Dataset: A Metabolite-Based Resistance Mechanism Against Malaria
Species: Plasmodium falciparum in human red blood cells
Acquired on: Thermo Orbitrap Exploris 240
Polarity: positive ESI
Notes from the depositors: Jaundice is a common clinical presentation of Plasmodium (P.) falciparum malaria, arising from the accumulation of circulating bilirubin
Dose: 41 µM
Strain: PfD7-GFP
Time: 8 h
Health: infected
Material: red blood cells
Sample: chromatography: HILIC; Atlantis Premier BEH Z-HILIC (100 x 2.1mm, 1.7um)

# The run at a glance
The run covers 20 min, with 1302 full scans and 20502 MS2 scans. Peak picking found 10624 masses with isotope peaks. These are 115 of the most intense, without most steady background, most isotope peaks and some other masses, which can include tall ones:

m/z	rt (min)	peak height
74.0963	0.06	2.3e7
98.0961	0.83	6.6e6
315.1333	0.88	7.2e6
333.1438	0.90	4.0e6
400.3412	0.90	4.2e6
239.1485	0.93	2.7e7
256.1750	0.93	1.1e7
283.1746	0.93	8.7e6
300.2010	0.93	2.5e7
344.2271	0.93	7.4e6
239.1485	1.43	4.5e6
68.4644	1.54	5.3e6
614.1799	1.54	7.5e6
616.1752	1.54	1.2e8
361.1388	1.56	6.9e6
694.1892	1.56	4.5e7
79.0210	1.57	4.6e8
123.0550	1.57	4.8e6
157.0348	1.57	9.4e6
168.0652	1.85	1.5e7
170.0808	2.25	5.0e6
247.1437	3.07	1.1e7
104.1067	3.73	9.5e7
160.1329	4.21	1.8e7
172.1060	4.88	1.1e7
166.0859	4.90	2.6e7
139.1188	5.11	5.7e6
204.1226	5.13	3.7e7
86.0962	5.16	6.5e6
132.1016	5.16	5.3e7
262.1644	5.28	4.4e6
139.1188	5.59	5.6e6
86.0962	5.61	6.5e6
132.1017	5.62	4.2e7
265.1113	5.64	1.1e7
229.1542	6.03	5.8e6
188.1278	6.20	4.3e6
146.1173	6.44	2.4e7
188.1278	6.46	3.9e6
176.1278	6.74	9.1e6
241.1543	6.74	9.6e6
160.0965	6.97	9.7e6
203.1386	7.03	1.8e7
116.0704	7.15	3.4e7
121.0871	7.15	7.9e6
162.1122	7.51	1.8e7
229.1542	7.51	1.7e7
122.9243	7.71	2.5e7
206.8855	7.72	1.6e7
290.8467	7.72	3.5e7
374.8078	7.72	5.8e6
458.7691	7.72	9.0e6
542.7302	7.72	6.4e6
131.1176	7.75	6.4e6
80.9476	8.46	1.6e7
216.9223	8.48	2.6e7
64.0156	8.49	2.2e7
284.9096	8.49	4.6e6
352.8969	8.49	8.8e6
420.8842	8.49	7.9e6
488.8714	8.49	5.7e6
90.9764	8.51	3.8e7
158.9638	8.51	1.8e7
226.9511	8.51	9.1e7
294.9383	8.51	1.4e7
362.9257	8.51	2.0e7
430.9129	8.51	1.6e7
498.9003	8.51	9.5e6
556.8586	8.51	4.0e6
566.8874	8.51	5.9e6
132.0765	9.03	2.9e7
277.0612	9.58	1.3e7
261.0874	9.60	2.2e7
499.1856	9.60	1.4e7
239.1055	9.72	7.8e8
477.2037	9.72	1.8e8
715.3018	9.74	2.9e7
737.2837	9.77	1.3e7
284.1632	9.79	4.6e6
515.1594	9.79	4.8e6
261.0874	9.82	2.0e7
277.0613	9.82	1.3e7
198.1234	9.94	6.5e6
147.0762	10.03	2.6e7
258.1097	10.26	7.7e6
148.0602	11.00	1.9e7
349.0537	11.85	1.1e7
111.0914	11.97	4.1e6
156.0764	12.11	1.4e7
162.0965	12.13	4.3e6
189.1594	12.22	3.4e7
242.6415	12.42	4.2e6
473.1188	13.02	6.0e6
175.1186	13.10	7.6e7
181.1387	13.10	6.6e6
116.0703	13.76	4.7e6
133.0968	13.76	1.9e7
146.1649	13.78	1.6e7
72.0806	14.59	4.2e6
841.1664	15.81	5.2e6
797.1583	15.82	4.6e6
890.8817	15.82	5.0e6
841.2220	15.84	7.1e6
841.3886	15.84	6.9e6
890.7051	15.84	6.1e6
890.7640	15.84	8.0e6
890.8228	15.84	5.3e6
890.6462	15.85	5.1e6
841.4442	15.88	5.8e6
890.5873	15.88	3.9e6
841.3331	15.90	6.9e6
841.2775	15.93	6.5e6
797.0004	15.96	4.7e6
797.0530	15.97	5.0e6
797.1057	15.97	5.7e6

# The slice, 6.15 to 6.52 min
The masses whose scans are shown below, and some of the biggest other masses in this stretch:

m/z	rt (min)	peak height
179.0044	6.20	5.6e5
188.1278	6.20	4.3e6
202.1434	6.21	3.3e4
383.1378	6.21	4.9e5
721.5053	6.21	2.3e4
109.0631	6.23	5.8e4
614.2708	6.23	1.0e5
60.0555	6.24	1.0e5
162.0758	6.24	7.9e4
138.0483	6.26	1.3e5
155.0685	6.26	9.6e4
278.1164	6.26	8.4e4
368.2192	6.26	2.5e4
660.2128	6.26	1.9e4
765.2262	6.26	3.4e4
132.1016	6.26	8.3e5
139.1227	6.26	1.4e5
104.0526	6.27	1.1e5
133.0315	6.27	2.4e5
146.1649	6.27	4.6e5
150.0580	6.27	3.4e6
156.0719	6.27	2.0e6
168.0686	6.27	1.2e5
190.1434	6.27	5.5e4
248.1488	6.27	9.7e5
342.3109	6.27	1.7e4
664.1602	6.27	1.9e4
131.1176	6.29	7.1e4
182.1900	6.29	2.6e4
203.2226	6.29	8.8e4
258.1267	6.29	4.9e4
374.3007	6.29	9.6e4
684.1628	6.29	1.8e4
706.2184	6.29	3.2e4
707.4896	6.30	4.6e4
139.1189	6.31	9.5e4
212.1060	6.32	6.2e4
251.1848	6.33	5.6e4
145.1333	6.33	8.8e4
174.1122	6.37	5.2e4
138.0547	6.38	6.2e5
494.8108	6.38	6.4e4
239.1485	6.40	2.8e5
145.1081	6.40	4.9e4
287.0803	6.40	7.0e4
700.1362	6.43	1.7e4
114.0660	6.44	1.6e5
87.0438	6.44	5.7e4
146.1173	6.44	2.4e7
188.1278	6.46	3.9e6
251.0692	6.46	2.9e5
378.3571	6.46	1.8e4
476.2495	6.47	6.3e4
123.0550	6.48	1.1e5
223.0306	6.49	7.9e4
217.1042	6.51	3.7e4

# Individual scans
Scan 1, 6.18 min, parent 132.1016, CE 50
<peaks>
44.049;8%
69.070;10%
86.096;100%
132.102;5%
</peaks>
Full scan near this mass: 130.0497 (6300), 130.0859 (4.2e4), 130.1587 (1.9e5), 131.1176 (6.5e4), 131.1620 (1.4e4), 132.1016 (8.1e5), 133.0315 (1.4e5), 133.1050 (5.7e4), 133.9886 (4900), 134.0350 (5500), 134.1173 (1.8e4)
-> Likely Leucine, CC(C)CC(N)C(=O)O or a close isomer (C6H13NO2, [M+H]+). Estimated probability 0.82.
Peak formulas, by exact mass: 44.049 C2H6N+ loss of C4H8O2 | 69.070 C5H9+ loss of CH5NO2 | 86.096 C5H12N+ loss of CH2O2 | 132.102 C6H14NO2+ precursor

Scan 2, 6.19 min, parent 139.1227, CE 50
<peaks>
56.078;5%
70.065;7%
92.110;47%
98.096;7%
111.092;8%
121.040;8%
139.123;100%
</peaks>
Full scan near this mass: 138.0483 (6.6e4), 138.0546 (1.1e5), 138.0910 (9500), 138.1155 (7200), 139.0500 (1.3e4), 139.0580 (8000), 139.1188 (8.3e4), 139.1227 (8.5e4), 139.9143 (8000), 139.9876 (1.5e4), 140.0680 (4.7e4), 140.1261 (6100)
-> Composition C8H15N2+; not identified further. The spectrum may be mixed.

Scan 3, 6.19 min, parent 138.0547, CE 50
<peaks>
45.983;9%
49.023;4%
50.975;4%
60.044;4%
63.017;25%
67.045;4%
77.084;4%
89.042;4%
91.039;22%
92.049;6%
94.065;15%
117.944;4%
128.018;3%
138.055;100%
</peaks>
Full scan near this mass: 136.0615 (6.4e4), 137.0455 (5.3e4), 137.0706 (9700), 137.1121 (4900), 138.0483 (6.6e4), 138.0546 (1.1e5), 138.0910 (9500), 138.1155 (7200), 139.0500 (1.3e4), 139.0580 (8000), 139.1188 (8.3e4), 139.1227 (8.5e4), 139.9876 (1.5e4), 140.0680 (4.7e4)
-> Composition C7H8NO2+; not identified further.

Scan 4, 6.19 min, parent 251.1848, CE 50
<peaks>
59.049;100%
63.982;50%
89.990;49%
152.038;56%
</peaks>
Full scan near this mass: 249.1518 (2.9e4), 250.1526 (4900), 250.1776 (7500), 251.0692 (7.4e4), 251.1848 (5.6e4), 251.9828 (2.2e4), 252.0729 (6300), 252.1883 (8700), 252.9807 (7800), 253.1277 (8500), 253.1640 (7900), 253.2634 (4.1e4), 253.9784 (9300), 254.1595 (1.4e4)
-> Tentative composition C12H27O5+. The spectrum may be mixed.

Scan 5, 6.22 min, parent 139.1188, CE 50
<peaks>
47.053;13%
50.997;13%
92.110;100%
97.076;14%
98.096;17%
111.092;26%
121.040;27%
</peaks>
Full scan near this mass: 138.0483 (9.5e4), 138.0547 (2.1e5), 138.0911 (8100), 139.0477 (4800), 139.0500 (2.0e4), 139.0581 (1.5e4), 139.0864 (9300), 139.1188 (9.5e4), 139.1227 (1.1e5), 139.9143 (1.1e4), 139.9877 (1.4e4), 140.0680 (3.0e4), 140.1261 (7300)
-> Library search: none. No formula scored well. The spectrum may be mixed.

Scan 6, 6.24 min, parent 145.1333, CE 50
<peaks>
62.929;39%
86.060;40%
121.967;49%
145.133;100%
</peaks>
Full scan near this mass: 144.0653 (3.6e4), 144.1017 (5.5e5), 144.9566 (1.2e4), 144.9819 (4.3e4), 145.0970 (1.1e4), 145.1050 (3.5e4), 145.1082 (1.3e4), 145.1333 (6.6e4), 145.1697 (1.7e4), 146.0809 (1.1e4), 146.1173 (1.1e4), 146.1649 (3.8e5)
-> Composition C7H17N2O+; not identified further. This scan alone may not settle the call. The spectrum may be mixed.

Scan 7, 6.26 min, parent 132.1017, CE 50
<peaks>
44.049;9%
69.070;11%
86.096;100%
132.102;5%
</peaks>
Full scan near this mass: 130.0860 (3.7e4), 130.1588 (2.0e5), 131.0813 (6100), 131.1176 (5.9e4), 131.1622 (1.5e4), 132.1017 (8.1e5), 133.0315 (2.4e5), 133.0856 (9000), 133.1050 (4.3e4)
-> Likely Leucine, CC(C)CC(N)C(=O)O or a close isomer (C6H13NO2, [M+H]+). Estimated probability 0.82.
Peak formulas, by exact mass: 44.049 C2H6N+ loss of C4H8O2 | 69.070 C5H9+ loss of CH5NO2 | 86.096 C5H12N+ loss of CH2O2 | 132.102 C6H14NO2+ precursor

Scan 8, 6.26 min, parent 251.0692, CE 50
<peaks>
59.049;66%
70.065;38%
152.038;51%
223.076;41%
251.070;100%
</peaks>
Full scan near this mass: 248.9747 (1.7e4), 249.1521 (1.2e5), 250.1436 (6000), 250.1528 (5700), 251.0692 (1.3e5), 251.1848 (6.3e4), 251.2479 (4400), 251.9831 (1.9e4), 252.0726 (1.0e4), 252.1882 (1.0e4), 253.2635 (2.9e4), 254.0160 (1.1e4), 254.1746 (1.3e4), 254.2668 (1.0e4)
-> Tentative composition C8H15N2O5S+. This scan alone may not settle the call. Estimated probability 0.81.
Peak formulas, by exact mass: 59.049 C3H7O+ | 70.065 C4H8N+ | 152.038 C4H10NO3S+ loss of C4H5NO2 | 251.070 C8H15N2O5S+ precursor

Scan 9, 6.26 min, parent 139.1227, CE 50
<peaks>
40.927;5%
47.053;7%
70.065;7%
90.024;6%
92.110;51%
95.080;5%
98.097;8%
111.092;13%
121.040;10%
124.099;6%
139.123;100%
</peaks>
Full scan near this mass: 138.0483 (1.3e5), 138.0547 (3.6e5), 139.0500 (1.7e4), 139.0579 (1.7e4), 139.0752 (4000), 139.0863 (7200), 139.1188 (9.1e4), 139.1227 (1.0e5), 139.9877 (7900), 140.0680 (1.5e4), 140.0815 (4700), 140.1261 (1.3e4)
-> Composition C8H15N2+; not identified further. The spectrum may be mixed.

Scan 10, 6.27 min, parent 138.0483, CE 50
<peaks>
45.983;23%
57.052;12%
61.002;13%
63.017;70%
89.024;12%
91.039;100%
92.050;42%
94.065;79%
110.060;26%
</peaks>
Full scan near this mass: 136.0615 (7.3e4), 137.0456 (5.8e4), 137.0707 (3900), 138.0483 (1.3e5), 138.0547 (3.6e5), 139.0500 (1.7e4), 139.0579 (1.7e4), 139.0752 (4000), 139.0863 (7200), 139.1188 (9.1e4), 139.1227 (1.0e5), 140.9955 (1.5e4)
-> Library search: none. No formula scored well. Mass differences fit C2H5NO2 to 63.017. The spectrum may be mixed.

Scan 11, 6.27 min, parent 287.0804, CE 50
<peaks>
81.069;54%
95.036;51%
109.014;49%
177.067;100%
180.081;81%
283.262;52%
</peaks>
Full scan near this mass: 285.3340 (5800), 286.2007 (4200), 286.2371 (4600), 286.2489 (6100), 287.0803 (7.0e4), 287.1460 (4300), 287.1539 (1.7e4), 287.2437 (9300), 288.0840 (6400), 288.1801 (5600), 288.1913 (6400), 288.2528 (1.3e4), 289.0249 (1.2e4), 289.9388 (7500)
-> [M+H]+ of C9H20O6P2, probably CCC1(COP(C)(=O)OC)COP(C)(=O)OC1.

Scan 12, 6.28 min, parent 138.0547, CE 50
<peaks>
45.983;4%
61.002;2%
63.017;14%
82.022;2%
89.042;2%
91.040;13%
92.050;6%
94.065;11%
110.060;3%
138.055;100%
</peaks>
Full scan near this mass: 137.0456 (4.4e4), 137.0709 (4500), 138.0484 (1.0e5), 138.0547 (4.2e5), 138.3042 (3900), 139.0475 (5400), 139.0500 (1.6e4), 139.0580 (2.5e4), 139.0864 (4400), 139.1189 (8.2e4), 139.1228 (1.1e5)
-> Composition C7H8NO2+; not identified further.

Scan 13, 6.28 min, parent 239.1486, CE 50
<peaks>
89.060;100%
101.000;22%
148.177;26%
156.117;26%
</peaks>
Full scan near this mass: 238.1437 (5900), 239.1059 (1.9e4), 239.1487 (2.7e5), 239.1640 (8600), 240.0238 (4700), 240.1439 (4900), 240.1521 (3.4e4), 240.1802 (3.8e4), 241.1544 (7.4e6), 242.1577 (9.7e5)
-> Tentatively pentaethylene glycol, OCCOCCOCCOCCOCCO (C10H22O6, [M+H]+). Estimated probability 0.52.
Peak formulas, by exact mass: 89.060 C4H9O2+
Possible structures for C10H22O6 [M+H]+ (probability): pentaethylene glycol, OCCOCCOCCOCCOCCO, p=0.52 | something else, p=0.48

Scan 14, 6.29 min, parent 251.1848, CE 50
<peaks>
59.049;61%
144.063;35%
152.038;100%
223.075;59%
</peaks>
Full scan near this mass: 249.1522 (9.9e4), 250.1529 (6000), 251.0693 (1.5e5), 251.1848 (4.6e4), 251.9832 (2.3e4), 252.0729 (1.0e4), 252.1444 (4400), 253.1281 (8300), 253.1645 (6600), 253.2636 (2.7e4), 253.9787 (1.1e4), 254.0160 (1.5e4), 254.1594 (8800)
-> Tentative composition C12H27O5+. This scan alone may not settle the call. Some main peaks are unassigned, so the spectrum may be mixed. The spectrum may be mixed.

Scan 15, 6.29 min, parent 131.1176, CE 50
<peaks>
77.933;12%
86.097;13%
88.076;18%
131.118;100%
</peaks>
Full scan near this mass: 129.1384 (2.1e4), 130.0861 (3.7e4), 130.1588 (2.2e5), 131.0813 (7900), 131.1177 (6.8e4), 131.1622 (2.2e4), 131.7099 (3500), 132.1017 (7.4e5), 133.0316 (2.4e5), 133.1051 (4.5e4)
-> C6H15N2O+; most likely C6H14N2O as [M+H]+. No structure assigned. Estimated probability 0.79.
Peak formulas, by exact mass: 86.097 C5H12N+ loss of CH3NO | 88.076 C4H10NO+ loss of C2H5N | 131.118 C6H15N2O+ precursor

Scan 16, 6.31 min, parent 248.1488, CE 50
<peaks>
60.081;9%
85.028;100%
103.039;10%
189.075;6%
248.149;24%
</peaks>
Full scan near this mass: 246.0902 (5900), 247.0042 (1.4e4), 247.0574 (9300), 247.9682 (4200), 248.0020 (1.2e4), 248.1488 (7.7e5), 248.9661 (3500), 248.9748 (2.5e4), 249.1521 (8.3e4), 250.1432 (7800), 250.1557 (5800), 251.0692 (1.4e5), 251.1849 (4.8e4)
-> Composition C11H22NO5+; not identified further. Estimated probability 1.00. Class: Fatty Acyls.
Peak formulas, by exact mass: 60.081 C3H10N+ | 85.028 C4H5O2+ | 103.039 C4H7O3+ | 189.075 C8H13O5+ loss of C3H9N | 248.149 C11H22NO5+ precursor

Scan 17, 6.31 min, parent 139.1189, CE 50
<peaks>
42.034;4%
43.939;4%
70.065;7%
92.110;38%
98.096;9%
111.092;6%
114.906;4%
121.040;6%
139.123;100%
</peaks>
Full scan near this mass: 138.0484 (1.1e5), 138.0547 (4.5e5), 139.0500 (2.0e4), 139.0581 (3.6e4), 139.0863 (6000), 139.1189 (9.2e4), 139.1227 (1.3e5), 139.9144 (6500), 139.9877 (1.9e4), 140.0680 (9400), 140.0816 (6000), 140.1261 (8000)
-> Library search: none. No formula scored well. The spectrum may be mixed.

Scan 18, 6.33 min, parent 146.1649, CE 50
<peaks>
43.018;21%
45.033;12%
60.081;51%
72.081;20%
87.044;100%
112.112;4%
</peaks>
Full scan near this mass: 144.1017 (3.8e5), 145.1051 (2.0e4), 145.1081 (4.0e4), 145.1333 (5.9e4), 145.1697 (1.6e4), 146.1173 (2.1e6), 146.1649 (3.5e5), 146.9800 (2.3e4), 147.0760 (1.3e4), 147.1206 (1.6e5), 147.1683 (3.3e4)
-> Composition C7H20N3+; not identified further. The spectrum may be mixed.

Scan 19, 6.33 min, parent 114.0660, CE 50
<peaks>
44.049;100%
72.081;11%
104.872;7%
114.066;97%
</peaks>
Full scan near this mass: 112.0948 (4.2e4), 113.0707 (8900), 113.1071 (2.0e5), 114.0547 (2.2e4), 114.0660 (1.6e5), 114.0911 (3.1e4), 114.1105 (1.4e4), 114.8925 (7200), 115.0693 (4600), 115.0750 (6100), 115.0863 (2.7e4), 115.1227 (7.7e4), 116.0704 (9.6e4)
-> C4H8N3O+; most likely C4H7N3O as [M+H]+. No structure assigned. Estimated probability 0.83.
Peak formulas, by exact mass: 44.049 C2H6N+ loss of C2H2N2O | 114.066 C4H8N3O+ precursor
Possible structures for C4H7N3O [M+H]+ (probability): Creatinine, CN1CC(=O)NC1=N, p=0.34 | something else, p=0.66

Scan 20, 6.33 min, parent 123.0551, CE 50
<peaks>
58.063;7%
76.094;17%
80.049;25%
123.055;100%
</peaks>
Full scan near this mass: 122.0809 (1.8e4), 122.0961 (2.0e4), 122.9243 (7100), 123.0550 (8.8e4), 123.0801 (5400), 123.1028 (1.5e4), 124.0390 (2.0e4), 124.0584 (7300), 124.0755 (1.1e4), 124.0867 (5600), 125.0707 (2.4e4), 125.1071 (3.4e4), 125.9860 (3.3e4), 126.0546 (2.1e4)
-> C6H7N2O+; most likely C6H6N2O as [M+H]+. No structure assigned. Estimated probability 0.83.
Peak formulas, by exact mass: 80.049 C5H6N+ loss of HNCO | 123.055 C6H7N2O+ precursor
Possible structures for C6H6N2O [M+H]+ (probability): Nicotinamide, NC(=O)c1cccnc1, p=0.43 | 4H-pyrrolo[1,2-e][1,2,5]oxadiazine, C1=NOc2cccn2C1, p=0.16 | Isonicotinamide, NC(=O)c1ccncc1, p=0.11 | something else, p=0.30

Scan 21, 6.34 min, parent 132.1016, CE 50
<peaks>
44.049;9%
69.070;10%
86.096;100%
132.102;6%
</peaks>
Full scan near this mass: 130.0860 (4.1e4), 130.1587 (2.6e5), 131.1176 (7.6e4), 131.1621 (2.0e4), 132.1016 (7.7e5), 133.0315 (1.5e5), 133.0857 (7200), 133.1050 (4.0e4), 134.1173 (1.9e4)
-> Likely Leucine, CC(C)CC(N)C(=O)O or a close isomer (C6H13NO2, [M+H]+). Estimated probability 0.82.
Peak formulas, by exact mass: 44.049 C2H6N+ loss of C4H8O2 | 69.070 C5H9+ loss of CH5NO2 | 86.096 C5H12N+ loss of CH2O2 | 132.102 C6H14NO2+ precursor

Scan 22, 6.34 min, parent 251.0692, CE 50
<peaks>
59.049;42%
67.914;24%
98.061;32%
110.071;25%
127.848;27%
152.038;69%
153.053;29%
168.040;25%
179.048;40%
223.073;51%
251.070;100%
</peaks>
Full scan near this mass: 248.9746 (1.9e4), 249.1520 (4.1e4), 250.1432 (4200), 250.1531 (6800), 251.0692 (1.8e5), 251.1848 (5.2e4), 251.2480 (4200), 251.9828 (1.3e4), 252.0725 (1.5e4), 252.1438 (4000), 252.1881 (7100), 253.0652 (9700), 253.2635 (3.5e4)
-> Tentative composition C8H15N2O5S+. This scan alone may not settle the call. Estimated probability 0.77.
Peak formulas, by exact mass: 59.049 C3H7O+ | 98.061 C5H8NO+ | 152.038 C4H10NO3S+ loss of C4H5NO2 | 179.048 C5H11N2O3S+ loss of C3H4O2 | 251.070 C8H15N2O5S+ precursor

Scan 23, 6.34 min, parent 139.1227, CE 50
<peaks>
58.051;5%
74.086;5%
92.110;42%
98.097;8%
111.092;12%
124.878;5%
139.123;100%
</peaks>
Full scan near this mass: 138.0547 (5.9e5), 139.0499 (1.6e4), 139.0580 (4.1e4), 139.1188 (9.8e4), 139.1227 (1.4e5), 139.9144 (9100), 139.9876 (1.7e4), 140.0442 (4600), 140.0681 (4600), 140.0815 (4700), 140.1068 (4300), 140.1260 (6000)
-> Composition C8H15N2+; not identified further. This scan alone may not settle the call. The spectrum may be mixed.

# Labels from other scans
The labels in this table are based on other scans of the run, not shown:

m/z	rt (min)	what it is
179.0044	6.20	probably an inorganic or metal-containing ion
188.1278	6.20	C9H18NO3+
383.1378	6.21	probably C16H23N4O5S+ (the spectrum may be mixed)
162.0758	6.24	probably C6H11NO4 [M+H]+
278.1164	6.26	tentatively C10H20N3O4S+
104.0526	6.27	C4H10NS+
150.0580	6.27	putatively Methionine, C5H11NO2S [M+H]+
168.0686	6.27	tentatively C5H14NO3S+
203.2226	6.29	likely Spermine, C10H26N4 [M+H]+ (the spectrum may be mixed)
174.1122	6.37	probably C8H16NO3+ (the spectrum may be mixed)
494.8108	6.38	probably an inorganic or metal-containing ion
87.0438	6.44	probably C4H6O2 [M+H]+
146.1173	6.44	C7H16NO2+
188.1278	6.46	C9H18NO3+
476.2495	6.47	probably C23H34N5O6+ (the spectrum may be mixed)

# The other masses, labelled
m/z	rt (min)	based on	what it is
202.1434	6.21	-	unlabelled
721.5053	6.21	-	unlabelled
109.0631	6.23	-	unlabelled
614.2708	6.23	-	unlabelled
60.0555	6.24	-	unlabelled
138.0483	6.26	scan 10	unlabelled
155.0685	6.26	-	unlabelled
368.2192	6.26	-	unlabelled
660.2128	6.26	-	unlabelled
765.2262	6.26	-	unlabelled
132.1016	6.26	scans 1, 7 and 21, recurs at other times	likely Leucine or an isomer, C6H13NO2 [M+H]+ (perhaps background, or a peak's tail)
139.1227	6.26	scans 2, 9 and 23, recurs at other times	probably C8H15N2+ (the spectrum may be mixed) (perhaps background, or a peak's tail)
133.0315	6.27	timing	probably [M+H-NH3]+ of the molecule that gives 150.0580 (putatively Methionine)
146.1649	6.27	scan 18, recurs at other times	probably C7H20N3+ (the spectrum may be mixed) (perhaps background, or a peak's tail)
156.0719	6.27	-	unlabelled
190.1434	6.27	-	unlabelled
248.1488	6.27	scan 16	C11H22NO5+
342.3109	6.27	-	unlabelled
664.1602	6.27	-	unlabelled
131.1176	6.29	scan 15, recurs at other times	probably C6H14N2O [M+H]+ (perhaps background, or a peak's tail)
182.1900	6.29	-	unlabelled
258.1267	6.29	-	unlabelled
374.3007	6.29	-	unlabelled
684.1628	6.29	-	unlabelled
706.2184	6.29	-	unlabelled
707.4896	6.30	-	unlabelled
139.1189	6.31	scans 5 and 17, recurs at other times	unlabelled (perhaps background, or a peak's tail)
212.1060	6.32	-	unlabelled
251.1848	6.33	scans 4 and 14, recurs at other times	tentatively C12H27O5+ (the spectrum may be mixed) (perhaps background, or a peak's tail)
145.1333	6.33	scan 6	probably C7H17N2O+ (the spectrum may be mixed)
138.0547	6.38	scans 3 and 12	probably C7H8NO2+
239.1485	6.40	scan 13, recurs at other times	tentatively pentaethylene glycol, C10H22O6 [M+H]+, usually a lab contaminant (perhaps background, or a peak's tail)
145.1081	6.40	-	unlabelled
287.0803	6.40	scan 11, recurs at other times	likely CCC1(COP(C)(=O)OC)COP(C)(=O)OC1, C9H20O6P2 [M+H]+, usually a lab contaminant (perhaps background, or a peak's tail)
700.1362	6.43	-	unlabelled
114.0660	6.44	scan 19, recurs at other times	probably C4H7N3O [M+H]+ (perhaps background, or a peak's tail)
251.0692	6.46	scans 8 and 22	tentatively C8H15N2O5S+
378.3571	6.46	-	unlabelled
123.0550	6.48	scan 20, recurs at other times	probably C6H6N2O [M+H]+ (perhaps background, or a peak's tail)
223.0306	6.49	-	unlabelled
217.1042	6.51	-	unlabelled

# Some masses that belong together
- At 6.27 min, 2 masses probably come from one molecule, putatively Methionine (C5H11NO2S): 150.0580 [M+H]+ and 133.0315 [M+H-NH3]+.